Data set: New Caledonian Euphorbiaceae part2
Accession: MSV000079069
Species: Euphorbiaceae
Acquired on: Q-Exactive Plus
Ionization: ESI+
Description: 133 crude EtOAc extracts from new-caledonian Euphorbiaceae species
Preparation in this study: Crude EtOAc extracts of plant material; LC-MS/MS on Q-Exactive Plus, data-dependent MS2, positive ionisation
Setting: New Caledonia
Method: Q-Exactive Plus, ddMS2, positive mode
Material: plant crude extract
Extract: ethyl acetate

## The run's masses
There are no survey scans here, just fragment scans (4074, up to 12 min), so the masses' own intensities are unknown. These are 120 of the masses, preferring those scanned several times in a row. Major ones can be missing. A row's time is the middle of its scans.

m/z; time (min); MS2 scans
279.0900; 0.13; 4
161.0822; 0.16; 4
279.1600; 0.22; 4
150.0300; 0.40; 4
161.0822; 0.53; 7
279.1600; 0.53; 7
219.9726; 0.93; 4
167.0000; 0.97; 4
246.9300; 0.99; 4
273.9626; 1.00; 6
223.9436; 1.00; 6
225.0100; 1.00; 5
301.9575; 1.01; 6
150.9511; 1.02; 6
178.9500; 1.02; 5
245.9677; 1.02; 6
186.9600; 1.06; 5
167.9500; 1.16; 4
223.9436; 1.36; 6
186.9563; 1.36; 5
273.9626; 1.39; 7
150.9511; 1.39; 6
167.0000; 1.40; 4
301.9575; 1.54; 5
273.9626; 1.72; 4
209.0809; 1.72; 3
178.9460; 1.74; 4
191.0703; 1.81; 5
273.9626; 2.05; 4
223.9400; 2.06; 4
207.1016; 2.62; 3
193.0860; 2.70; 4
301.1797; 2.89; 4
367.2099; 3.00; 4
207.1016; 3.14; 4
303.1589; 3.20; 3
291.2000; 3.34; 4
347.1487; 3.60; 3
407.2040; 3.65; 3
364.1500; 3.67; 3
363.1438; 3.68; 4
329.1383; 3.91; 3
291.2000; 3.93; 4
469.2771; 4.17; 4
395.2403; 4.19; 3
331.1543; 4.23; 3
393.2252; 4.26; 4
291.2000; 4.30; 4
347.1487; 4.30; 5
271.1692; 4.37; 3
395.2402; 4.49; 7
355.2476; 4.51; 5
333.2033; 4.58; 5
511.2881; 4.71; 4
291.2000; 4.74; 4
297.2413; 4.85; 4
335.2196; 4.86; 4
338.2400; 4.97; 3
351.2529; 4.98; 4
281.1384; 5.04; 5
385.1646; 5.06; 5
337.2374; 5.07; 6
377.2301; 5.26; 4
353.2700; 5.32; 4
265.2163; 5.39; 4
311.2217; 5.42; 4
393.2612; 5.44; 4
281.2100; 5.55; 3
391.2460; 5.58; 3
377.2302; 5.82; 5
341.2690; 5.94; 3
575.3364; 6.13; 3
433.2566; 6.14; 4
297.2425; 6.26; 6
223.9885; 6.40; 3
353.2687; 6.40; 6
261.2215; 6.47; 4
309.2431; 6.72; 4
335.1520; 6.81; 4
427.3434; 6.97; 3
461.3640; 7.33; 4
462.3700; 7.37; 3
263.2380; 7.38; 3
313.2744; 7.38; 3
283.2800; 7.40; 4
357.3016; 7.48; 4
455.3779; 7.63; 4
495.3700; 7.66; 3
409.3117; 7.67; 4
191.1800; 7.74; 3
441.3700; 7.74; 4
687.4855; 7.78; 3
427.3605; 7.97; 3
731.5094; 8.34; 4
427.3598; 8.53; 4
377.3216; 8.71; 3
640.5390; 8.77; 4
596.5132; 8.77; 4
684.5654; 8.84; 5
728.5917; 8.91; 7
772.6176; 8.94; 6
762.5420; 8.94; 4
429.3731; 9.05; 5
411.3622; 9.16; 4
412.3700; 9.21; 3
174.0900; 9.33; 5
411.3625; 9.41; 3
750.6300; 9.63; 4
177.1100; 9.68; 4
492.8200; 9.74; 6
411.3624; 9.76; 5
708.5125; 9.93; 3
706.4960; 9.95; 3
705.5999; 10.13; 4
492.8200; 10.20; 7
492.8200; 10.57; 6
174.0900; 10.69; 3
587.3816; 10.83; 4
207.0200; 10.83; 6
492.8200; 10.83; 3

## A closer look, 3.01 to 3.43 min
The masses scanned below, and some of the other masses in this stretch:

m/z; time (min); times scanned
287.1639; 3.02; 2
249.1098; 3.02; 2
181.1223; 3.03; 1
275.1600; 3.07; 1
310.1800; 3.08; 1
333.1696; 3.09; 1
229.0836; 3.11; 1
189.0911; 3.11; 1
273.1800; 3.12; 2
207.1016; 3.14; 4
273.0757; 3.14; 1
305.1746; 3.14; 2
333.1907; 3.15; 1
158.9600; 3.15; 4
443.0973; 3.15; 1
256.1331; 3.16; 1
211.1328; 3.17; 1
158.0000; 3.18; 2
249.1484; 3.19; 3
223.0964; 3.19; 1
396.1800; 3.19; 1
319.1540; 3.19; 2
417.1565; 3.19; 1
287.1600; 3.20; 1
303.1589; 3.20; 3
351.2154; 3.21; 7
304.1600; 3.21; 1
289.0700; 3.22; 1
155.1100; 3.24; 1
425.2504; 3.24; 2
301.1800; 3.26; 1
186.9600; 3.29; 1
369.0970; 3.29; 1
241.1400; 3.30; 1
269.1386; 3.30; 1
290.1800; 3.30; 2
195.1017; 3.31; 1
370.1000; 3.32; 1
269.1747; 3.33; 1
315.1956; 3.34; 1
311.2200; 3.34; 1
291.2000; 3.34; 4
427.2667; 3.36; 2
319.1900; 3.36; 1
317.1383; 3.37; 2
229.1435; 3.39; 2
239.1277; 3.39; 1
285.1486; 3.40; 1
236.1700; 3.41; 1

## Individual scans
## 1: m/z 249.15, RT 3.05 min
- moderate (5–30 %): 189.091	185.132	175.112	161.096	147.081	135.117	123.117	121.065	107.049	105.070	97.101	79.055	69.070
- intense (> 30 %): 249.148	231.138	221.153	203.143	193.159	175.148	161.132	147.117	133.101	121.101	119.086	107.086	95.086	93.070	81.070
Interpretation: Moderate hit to 1,2-Dihydro-alpha-santonin, C12(C)CCC(=O)C(C)=C1C1OC(=O)C(C)C1CC2; C15H20O3 as [M+H]+. The formula is firmer than the structure.
Assigned peaks:
  69.070: C5H9+
  81.070: C6H9+
  93.070: C7H9+
  95.086: C7H11+
  105.070: C8H9+
  107.086: C8H11+
  119.086: C9H11+
  121.065: C8H9O+
  133.101: C10H13+
  135.117: C10H15+
  147.081: C10H11O+
  147.117: C11H15+
  161.096: C11H13O+ (loss of C4H8O2)
  161.132: C12H17+ (loss of C3H4O3)
  175.112: C12H15O+ (loss of C3H6O2)
  175.148: C13H19+ (loss of C2H2O3)
  185.132: C14H17+ (loss of CH2O2 + H2O)
  193.159: C13H21O+ (loss of C2O2)
  203.143: C14H19O+ (loss of CH2O2)
  221.153: C14H21O2+ (loss of CO)
  231.138: C15H19O2+ (loss of H2O)
  249.148: C15H21O3+ precursor

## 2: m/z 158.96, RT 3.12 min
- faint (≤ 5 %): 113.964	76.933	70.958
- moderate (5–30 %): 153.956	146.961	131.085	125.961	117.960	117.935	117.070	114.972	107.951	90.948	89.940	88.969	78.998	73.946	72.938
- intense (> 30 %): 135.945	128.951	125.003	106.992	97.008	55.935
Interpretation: Reads as inorganic or metal-containing ion. Estimated probability 0.80.

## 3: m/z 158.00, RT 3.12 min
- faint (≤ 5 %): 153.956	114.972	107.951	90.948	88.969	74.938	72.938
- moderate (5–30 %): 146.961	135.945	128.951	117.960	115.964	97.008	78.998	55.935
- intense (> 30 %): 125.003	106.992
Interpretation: Reads as inorganic or metal-containing ion. Estimated probability 0.80.

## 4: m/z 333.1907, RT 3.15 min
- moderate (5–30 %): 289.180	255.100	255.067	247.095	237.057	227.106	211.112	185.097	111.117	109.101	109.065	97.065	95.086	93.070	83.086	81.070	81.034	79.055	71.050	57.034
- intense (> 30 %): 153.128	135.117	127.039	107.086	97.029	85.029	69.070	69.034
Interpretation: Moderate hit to 2-(hydroxymethyl)-6-[4-(hydroxymethyl)-1-propan-2-ylcyclohex-3-en-1-yl]oxyoxane-3,4,5-triol, CC(C)C1(OC2OC(CO)C(O)C(O)C2O)CC=C(CO)CC1; C16H28O7 as [M+H]+. The formula is firmer than the structure.
Assigned peaks:
  57.034: C3H5O+
  69.034: C4H5O+
  69.070: C5H9+
  79.055: C6H7+
  81.034: C5H5O+
  81.070: C6H9+
  83.086: C6H11+
  85.029: C4H5O2+
  93.070: C7H9+
  95.086: C7H11+
  97.029: C5H5O2+
  97.065: C6H9O+
  107.086: C8H11+
  109.101: C8H13+
  127.039: C6H7O3+
  135.117: C10H15+
  153.128: C10H17O+

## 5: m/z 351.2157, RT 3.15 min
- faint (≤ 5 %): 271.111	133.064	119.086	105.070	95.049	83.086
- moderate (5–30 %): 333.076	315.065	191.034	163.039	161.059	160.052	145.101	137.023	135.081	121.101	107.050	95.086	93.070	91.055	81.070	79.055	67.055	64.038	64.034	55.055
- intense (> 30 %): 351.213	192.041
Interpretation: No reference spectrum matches. No formula scored well. Low-mass fragments fit 145.101 C11H13+, 119.086 C9H11+, 105.070 C8H9+, 95.086 C7H11+, 93.070 C7H9+, 91.055 C7H7+, 83.086 C6H11+, 81.070 C6H9+, 79.055 C6H7+, 67.055 C5H7+, 55.055 C4H7+. Often a marker: 91.055 (benzyl or tropylium); isomers are possible.

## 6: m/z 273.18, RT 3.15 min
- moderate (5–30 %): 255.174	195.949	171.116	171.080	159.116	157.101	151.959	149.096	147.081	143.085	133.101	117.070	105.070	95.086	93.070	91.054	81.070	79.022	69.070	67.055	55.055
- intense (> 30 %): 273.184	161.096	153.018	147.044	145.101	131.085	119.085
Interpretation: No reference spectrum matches. No formula scored well. Low-mass fragments fit 95.086 C7H11+, 93.070 C7H9+, 81.070 C6H9+, 69.070 C5H9+, 67.055 C5H7+, 55.055 C4H7+.

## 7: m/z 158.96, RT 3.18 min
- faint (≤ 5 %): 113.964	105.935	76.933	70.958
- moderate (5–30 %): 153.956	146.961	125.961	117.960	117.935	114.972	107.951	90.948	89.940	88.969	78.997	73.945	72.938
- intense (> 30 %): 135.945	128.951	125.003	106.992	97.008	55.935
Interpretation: Reads as inorganic or metal-containing ion. Estimated probability 0.80.

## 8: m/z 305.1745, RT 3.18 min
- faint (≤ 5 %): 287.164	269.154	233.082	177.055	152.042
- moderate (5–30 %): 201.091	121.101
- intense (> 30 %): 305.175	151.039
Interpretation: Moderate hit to 2,6-dihydroxy-7-methoxy-1,1,4a-trimethyl-3,4,10,10a-tetrahydro-2H-phenanthren-9-one, COc1cc2c(cc1O)C1(C)CCC(O)C(C)(C)C1CC2=O; C18H24O4 as [M+H]+. The formula is firmer than the structure.
Assigned peaks:
  151.039: C8H7O3+
  177.055: C10H9O3+
  201.091: C13H13O2+
  269.154: C18H21O2+ (loss of 2 H2O)
  305.175: C18H25O4+ precursor

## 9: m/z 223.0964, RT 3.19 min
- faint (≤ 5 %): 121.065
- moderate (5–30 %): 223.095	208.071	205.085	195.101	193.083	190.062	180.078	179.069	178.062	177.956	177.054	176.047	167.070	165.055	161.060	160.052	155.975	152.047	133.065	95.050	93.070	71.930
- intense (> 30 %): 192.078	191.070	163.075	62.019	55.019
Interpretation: Tentative: 3,4,5-trimethoxycinnamic aldehyde (C12H14O4, [M+H]+), COc1cc(C=CC=O)cc(OC)c1OC, or a close isomer. Alternative with the same formula: Apiole (C=CCc1cc(OC)c2c(c1OC)OCO2).
Assigned peaks:
  55.019: C3H3O+
  133.065: C9H9O+ (loss of C3H6O3)
  161.060: C10H9O2+ (loss of C2H6O2)
  163.075: C10H11O2+ (loss of C2H4O2)
  165.055: C9H9O3+ (loss of C3H6O)
  167.070: C9H11O3+ (loss of C3H4O)
  177.054: C10H9O3+ (loss of C2H6O)
  180.078: C10H12O3+•
  190.062: C11H10O3+•
  191.070: C11H11O3+ (loss of CH4O)
  192.078: C11H12O3+•
  195.101: C11H15O3+ (loss of CO)
  205.085: C12H13O3+ (loss of H2O)
  223.095: C12H15O4+ precursor

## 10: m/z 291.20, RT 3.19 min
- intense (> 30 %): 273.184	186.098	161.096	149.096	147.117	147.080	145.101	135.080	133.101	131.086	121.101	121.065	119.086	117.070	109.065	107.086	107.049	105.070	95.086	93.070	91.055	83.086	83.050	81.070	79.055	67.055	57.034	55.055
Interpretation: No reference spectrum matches. No formula scored well. Low-mass fragments fit 91.055 C7H7+, 83.086 C6H11+, 83.050 C5H7O+, 81.070 C6H9+, 79.055 C6H7+, 67.055 C5H7+, 57.034 C3H5O+, 55.055 C4H7+. Often a marker: 91.055 (benzyl or tropylium); isomers are possible.

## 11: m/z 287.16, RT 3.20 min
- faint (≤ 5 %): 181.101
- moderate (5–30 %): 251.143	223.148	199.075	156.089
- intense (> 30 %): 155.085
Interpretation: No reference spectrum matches. No formula scored well.

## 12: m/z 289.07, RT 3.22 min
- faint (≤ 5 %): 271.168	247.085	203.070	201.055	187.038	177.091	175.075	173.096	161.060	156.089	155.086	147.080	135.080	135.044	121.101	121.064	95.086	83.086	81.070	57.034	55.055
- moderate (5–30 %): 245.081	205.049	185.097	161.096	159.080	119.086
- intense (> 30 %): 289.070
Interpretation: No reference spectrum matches. No formula scored well. Low-mass fragments fit 155.086 C12H11+, 119.086 C9H11+, 95.086 C7H11+, 83.086 C6H11+, 81.070 C6H9+, 57.034 C3H5O+, 55.055 C4H7+.

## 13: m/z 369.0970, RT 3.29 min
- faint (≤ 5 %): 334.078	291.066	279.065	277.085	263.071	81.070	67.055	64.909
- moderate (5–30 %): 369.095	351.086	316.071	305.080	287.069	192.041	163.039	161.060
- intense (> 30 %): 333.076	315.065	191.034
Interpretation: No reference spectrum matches. No formula scored well.

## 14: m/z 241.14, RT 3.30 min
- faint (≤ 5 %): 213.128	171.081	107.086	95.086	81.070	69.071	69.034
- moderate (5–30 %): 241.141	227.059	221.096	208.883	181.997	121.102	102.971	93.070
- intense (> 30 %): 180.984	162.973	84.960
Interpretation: Reads as inorganic or metal-containing ion. Estimated probability 0.80.

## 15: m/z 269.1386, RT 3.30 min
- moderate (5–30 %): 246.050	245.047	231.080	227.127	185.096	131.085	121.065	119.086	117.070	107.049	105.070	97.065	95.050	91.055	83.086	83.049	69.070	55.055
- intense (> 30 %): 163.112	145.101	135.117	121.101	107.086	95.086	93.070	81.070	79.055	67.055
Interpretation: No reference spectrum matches. No formula scored well. Low-mass fragments fit 145.101 C11H13+, 135.117 C10H15+, 131.085 C10H11+, 119.086 C9H11+, 117.070 C9H9+, 107.086 C8H11+, 105.070 C8H9+, 95.086 C7H11+, 93.070 C7H9+, 91.055 C7H7+, 83.086 C6H11+, 81.070 C6H9+, 79.055 C6H7+, 69.070 C5H9+, 67.055 C5H7+, 55.055 C4H7+. Often a marker: 91.055 (benzyl or tropylium); isomers are possible.

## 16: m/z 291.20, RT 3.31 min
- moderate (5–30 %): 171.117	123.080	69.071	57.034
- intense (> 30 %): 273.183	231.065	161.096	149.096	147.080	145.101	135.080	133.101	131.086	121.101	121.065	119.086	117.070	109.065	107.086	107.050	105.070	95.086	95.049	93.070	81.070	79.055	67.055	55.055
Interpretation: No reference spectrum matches. No formula scored well. Low-mass fragments fit 81.070 C6H9+, 79.055 C6H7+, 69.071 C5H9+, 67.055 C5H7+, 57.034 C3H5O+, 55.055 C4H7+.

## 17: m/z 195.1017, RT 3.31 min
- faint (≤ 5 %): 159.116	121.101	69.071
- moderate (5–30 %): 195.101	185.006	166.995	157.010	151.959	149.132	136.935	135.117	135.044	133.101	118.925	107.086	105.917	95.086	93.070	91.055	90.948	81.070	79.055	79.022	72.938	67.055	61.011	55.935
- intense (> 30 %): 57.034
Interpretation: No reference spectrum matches. No formula scored well. Low-mass fragments fit 135.117 C10H15+, 133.101 C10H13+, 107.086 C8H11+, 95.086 C7H11+, 93.070 C7H9+, 91.055 C7H7+, 81.070 C6H9+, 79.055 C6H7+, 67.055 C5H7+, 57.034 C3H5O+.

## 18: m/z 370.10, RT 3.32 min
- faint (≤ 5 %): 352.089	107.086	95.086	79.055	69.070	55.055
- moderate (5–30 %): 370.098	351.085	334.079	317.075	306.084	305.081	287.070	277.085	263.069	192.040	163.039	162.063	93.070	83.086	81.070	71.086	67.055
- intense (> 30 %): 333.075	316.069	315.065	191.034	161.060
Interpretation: Likely formula C20H16O7 ([M+H]+, ion C20H17O7+). The selected precursor is its M+1 isotope peak. Estimated probability 0.81.

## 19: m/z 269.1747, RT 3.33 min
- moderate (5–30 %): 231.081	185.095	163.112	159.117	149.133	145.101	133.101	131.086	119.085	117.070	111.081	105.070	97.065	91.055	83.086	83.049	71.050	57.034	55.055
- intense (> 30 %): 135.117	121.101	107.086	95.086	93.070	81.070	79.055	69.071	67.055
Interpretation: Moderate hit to 3-[4-methyl-1-(2-methylpropanoyl)-3-oxocyclohexyl]butanoic acid, CC(C)C(=O)C1(C(C)CC(=O)O)CCC(C)C(=O)C1; C15H24O4 as [M+H]+. The formula is firmer than the structure.
Assigned peaks:
  55.055: C4H7+
  67.055: C5H7+
  69.071: C5H9+
  71.050: C4H7O+
  79.055: C6H7+
  81.070: C6H9+
  83.086: C6H11+
  91.055: C7H7+
  93.070: C7H9+
  95.086: C7H11+
  97.065: C6H9O+
  105.070: C8H9+
  107.086: C8H11+
  111.081: C7H11O+
  117.070: C9H9+
  119.085: C9H11+
  131.086: C10H11+
  133.101: C10H13+
  135.117: C10H15+
  145.101: C11H13+
  149.133: C11H17+
  163.112: C11H15O+

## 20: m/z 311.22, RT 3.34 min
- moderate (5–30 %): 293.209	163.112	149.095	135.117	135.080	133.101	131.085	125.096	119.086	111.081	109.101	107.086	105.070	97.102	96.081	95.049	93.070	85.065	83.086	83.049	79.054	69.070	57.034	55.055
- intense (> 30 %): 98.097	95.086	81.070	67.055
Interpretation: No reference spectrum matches. No formula scored well. Low-mass fragments fit 135.117 C10H15+, 133.101 C10H13+, 119.086 C9H11+, 109.101 C8H13+, 107.086 C8H11+, 105.070 C8H9+, 98.097 C6H12N+, 97.102 C7H13+, 96.081 C6H10N+, 95.086 C7H11+, 93.070 C7H9+, 83.086 C6H11+, 81.070 C6H9+, 79.054 C6H7+, 69.070 C5H9+, 67.055 C5H7+, 57.034 C3H5O+, 55.055 C4H7+.

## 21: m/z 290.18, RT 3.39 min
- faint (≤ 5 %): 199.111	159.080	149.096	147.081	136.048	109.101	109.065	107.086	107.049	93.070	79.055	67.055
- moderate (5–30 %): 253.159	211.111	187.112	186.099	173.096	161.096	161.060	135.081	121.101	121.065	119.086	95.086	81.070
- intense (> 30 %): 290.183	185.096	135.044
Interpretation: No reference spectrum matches. No formula scored well. Low-mass fragments fit 109.101 C8H13+, 95.086 C7H11+, 81.070 C6H9+, 79.055 C6H7+, 67.055 C5H7+.

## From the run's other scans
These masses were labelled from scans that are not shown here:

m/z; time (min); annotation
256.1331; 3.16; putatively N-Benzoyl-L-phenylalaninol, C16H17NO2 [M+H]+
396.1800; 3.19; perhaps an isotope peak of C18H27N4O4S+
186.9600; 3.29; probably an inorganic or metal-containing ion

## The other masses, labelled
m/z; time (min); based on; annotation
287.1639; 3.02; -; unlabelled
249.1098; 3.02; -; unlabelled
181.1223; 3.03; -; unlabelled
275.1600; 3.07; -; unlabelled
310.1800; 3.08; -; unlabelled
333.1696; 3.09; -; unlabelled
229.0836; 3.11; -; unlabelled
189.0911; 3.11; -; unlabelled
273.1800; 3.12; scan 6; unlabelled
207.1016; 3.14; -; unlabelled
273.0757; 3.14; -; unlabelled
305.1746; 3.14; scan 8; tentatively 2,6-dihydroxy-7-methoxy-1,1,4a-trimethyl-3,4,10,10a-tetrahydro-2H-phenanthren-9-one or an isomer, C18H24O4 [M+H]+
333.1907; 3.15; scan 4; tentatively 2-(hydroxymethyl)-6-[4-(hydroxymethyl)-1-propan-2-ylcyclohex-3-en-1-yl]oxyoxane-3,4,5-triol or an isomer, C16H28O7 [M+H]+
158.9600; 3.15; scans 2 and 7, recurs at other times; probably an inorganic or metal-containing ion (perhaps background, or a peak's tail)
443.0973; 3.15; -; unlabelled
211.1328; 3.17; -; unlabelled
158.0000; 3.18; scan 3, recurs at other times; probably an inorganic or metal-containing ion (perhaps background, or a peak's tail)
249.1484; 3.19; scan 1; tentatively 1,2-Dihydro-alpha-santonin or an isomer, C15H20O3 [M+H]+
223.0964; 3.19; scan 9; tentatively 3,4,5-trimethoxycinnamic aldehyde or an isomer, C12H14O4 [M+H]+
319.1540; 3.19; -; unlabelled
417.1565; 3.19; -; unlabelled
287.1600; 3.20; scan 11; unlabelled
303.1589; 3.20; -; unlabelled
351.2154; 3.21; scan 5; unlabelled
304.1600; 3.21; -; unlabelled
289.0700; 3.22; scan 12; unlabelled
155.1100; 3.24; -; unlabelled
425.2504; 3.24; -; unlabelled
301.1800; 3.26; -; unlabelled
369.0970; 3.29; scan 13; unlabelled
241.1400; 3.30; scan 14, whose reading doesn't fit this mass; unlabelled
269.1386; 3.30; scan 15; unlabelled
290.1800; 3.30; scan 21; unlabelled
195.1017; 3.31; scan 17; unlabelled
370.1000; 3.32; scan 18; perhaps an isotope peak of C20H17O7+
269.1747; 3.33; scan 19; tentatively 3-[4-methyl-1-(2-methylpropanoyl)-3-oxocyclohexyl]butanoic acid or an isomer, C15H24O4 [M+H]+
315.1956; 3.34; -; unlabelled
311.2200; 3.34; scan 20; unlabelled
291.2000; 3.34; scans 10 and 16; unlabelled
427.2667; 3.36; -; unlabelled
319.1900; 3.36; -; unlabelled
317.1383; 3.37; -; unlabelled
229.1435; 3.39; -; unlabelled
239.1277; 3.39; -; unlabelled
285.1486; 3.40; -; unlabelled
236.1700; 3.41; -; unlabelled